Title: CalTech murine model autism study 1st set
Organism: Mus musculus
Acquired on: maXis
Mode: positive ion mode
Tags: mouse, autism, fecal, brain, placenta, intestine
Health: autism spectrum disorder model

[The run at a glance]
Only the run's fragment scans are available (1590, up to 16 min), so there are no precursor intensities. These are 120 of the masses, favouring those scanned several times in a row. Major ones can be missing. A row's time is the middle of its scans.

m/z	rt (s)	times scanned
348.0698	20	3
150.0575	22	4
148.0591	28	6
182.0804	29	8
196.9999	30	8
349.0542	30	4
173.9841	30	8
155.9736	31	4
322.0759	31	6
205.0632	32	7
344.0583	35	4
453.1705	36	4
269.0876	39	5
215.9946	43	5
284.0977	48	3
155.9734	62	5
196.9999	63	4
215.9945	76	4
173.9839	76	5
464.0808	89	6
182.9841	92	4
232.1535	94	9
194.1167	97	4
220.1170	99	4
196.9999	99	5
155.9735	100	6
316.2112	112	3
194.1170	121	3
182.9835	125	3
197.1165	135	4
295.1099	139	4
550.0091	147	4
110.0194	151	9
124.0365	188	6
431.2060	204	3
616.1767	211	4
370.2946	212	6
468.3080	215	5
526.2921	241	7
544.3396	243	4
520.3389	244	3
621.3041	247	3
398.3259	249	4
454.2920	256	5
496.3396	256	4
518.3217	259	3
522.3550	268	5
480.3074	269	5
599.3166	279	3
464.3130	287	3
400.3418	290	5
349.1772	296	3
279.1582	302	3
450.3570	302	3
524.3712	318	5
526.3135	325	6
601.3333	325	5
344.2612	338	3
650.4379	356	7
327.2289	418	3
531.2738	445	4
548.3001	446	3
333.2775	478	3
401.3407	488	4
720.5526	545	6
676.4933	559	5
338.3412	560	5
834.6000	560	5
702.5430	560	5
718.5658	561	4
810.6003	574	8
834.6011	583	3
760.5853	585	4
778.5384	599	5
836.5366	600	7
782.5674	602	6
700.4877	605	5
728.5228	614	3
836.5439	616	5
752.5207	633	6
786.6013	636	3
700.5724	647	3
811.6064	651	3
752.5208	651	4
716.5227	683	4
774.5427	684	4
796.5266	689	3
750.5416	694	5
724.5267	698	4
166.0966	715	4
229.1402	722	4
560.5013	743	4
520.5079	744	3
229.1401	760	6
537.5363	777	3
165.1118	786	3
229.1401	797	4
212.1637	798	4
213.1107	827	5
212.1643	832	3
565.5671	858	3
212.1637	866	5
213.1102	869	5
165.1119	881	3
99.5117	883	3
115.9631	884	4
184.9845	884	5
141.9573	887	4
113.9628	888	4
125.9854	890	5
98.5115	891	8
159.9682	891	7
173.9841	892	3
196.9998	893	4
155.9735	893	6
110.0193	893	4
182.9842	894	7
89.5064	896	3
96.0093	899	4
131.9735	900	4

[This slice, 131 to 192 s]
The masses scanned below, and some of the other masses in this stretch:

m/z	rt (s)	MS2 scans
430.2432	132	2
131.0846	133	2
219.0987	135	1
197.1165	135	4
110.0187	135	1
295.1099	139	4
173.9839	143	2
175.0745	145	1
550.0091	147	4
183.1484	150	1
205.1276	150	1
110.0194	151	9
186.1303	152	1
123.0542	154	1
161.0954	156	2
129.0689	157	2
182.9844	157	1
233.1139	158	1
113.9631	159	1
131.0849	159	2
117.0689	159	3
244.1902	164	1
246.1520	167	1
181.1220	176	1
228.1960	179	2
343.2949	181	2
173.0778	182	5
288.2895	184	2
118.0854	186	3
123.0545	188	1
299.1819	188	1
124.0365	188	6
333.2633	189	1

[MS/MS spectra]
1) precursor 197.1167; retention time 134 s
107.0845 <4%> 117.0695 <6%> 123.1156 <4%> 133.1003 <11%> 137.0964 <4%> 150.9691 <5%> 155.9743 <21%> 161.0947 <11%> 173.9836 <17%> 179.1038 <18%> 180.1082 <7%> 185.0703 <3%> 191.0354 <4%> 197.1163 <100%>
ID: Likely formula C11H16O3 ([M+H]+, ion C11H17O3+).

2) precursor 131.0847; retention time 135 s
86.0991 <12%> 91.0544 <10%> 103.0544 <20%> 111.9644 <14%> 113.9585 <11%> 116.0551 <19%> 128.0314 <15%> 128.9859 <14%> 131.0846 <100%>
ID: Composition C10H11+; not identified further. This scan alone may not settle the call.

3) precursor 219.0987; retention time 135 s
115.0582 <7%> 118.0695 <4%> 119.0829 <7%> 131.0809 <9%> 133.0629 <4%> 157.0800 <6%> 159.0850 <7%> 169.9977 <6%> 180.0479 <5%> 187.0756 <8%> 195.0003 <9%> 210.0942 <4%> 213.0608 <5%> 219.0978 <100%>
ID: Elutes with scan 1, and together they fit one molecule, C11H16O3, as [M+H]+ there and [M+Na]+ here. So this ion is probably C11H16NaO3+.

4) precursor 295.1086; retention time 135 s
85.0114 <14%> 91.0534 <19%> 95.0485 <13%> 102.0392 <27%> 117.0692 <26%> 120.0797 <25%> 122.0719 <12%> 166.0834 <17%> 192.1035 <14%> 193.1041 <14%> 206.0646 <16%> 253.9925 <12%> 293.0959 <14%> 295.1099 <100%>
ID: Ion formula probably C14H19N2O3S+. This scan alone may not settle the call.

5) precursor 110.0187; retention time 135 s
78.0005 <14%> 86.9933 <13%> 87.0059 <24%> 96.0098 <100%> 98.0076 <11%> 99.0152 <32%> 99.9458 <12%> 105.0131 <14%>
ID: Reads as inorganic or metal-containing ion. This scan alone may not settle the call. Estimated probability 0.73.

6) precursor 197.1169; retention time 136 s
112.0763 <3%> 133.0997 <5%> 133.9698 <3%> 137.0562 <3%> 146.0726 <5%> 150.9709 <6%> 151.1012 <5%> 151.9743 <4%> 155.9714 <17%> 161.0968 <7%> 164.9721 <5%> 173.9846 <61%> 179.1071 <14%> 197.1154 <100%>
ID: Likely formula C11H16O3 ([M+H]+, ion C11H17O3+).

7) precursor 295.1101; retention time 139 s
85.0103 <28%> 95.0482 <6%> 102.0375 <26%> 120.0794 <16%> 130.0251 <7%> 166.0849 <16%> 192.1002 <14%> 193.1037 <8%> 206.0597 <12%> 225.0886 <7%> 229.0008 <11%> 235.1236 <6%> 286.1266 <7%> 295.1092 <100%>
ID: Ion formula probably C14H19N2O3S+. Estimated probability 0.57.
Annotated peaks: 295.1092 = C14H19N2O3S+ precursor | 193.1037 = C12H17S+ (loss of C2H2N2O3) | 192.1002 = C11H14NO2+ (loss of C3H5NOS) | 166.0849 = C9H12NO2+ (loss of C5H7NOS) | 120.0794 = C8H10N+ (loss of C6H9NO3S) | 102.0375 = C4H8NS+ (loss of C10H11NO3) | 95.0482 = C6H7O+ | 85.0103 = C4H5S+

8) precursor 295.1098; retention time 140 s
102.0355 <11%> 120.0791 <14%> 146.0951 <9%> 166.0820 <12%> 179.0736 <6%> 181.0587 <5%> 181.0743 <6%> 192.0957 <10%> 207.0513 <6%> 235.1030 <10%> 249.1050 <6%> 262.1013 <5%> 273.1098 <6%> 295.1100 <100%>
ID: Composition C14H19N2O3S+; not identified further. This scan alone may not settle the call.

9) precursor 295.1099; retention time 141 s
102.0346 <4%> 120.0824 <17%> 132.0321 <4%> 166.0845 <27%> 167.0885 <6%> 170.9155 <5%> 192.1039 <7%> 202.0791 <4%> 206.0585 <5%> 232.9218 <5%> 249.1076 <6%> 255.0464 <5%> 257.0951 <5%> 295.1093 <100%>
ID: Composition C14H19N2O3S+; not identified further. This scan alone may not settle the call.

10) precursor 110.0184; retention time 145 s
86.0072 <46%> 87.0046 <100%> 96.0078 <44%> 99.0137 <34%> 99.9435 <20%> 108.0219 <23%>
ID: Reads as inorganic or metal-containing ion. Estimated probability 0.81.

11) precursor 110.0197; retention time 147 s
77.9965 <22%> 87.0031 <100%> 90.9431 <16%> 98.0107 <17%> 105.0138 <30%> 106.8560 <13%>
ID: Reads as inorganic or metal-containing ion. This scan alone may not settle the call. Estimated probability 0.90.

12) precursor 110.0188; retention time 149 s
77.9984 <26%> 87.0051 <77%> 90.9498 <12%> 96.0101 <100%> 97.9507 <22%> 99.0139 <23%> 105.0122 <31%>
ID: Reads as inorganic or metal-containing ion. This scan alone may not settle the call. Estimated probability 0.80.

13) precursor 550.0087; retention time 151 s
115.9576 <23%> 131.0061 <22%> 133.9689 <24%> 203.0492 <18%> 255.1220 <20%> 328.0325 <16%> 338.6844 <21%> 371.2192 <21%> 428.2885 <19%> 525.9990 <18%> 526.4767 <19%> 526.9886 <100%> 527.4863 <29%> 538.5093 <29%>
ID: No annotation.

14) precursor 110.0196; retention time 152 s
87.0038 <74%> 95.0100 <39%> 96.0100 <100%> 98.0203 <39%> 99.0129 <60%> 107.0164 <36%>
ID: Reads as inorganic or metal-containing ion. This scan alone may not settle the call. Estimated probability 0.75.

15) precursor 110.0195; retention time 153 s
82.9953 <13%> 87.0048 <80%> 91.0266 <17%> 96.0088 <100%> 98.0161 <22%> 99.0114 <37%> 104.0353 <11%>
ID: Reads as inorganic or metal-containing ion. This scan alone may not settle the call. Estimated probability 0.79.

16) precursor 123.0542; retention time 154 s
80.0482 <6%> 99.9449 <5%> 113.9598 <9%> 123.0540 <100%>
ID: Likely formula C6H6N2O ([M+H]+, ion C6H7N2O+).

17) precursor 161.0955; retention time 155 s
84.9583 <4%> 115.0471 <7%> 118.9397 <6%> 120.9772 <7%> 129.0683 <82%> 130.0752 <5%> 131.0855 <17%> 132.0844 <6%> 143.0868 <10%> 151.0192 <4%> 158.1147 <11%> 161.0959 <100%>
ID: Likely formula C11H12O ([M+H]+, ion C11H13O+). This scan alone may not settle the call. Estimated probability 0.77.
Annotated peaks: 161.0959 = C11H13O+ precursor | 131.0855 = C10H11+ (loss of CH2O) | 129.0683 = C10H9+ (loss of CH4O)
Structure candidates for C11H12O [M+H]+, most likely first: 2-(2,3-dihydro-1H-inden-4-yl)oxirane, c1cc2c(c(C3CO3)c1)CCC2, p=9% | 9-(methoxymethylidene)cyclonona-1,3,5,7-tetraene, COC=C1C=CC=CC=CC=C1, p=5% | 2-(4-methylphenyl)-2,3-dihydrofuran, Cc1ccc(C2CC=CO2)cc1, p=4% | (2-methylidenecyclopropyl)oxymethylbenzene, C=C1CC1OCc1ccccc1, p=4% | none of these, p=78%

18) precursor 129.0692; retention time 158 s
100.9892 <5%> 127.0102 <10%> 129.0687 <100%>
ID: Ion formula probably C10H9+. This scan alone may not settle the call.

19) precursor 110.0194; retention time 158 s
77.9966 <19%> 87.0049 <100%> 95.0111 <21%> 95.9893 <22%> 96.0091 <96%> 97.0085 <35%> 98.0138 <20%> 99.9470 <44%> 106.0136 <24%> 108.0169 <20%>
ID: Reads as inorganic or metal-containing ion. This scan alone may not settle the call. Estimated probability 0.80.

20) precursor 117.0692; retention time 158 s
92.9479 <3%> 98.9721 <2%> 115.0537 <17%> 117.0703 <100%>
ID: Ion formula probably C9H9+.

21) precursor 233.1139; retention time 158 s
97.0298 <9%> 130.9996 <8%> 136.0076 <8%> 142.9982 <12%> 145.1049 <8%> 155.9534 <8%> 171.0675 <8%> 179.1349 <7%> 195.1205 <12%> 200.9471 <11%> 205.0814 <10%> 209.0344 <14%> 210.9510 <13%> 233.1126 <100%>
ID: Composition C12H18NaO3+; not identified further. Another ion of the same compound would help confirm this.

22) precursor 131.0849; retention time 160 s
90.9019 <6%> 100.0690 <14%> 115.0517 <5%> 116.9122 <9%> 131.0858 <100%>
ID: Ion formula probably C10H11+. This scan alone may not settle the call.

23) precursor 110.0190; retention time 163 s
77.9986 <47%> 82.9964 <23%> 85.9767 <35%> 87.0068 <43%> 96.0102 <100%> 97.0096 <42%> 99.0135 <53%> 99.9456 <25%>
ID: Reads as inorganic or metal-containing ion. Estimated probability 0.81.

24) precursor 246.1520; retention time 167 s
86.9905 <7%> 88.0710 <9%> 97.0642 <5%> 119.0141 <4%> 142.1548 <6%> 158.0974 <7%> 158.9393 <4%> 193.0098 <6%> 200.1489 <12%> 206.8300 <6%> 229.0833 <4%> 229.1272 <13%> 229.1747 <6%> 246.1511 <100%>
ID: Composition C12H24NO2S+; not identified further. This scan alone may not settle the call.

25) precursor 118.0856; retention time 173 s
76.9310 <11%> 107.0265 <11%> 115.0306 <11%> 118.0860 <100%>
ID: Ion formula probably C5H12NO2+.

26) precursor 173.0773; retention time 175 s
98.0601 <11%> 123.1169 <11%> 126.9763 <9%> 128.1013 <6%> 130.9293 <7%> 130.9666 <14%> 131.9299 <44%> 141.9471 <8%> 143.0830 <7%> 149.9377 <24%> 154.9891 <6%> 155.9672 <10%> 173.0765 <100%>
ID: Unknown.

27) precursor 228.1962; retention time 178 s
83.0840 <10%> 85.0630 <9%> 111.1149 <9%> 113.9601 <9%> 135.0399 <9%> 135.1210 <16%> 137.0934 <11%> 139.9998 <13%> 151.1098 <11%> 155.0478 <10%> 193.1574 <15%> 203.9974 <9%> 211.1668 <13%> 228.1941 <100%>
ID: Ion formula probably C13H26NO2+.

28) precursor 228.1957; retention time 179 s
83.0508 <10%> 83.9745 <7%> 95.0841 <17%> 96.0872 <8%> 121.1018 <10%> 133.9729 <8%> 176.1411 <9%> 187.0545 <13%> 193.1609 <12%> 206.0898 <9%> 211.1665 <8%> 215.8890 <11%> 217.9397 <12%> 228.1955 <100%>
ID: Composition C13H26NO2+; not identified further.

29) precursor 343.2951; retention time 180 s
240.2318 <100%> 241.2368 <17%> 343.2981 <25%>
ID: Composition C19H39N2O3+; not identified further. Estimated probability 0.92. Class: Carboxylic acids and derivatives. This scan alone may not settle the call.
Annotated peaks: 240.2318 = C15H30NO+ (loss of C4H9NO2)

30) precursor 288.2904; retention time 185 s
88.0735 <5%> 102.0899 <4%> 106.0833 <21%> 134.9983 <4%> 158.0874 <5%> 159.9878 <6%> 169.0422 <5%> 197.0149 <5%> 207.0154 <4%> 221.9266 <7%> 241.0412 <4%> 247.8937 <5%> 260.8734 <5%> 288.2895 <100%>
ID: Ion formula probably C17H38NO2+. This scan alone may not settle the call.

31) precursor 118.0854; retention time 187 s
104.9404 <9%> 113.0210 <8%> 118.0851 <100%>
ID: Ion formula probably C5H12NO2+.

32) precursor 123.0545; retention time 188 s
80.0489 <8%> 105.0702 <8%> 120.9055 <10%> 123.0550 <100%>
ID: Ion formula probably C6H7N2O+.

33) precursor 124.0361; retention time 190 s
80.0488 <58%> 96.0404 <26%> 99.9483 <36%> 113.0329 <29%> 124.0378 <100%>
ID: Reads as inorganic or metal-containing ion. This scan alone may not settle the call. Estimated probability 0.60.

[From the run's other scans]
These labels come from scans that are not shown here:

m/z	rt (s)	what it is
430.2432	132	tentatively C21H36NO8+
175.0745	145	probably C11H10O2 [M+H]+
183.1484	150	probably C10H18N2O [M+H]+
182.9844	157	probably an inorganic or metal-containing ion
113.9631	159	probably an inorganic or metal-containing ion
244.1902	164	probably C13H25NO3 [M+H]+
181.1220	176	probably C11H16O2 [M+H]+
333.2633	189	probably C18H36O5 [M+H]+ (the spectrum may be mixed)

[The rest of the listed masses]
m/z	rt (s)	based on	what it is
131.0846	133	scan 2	probably C10H11+
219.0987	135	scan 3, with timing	probably [M+Na]+ of the molecule that gives 197.1165 (C11H16O3)
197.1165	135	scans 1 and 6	probably C11H16O3 [M+H]+
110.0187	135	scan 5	probably an inorganic or metal-containing ion
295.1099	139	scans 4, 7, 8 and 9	tentatively C14H19N2O3S+
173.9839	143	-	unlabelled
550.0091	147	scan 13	unlabelled
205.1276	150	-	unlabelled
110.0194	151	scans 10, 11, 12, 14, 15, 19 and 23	probably an inorganic or metal-containing ion
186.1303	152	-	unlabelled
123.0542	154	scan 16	probably C6H6N2O [M+H]+
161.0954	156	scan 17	probably C11H12O [M+H]+
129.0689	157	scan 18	tentatively C10H9+
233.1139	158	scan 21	probably C12H18NaO3+
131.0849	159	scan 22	tentatively C10H11+
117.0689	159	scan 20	tentatively C9H9+
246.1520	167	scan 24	probably C12H24NO2S+
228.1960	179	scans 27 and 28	tentatively C13H26NO2+
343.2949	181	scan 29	probably C19H39N2O3+
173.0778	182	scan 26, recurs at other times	unlabelled (perhaps background, or a peak's tail)
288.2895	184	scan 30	tentatively C17H38NO2+
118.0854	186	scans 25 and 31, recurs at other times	tentatively C5H12NO2+ (perhaps background, or a peak's tail)
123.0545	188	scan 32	tentatively C6H7N2O+
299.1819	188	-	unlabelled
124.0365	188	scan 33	probably an inorganic or metal-containing ion

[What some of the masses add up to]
- At 135 s, 2 masses probably come from one molecule, C11H16O3: 197.1165 [M+H]+ and 219.0987 [M+Na]+.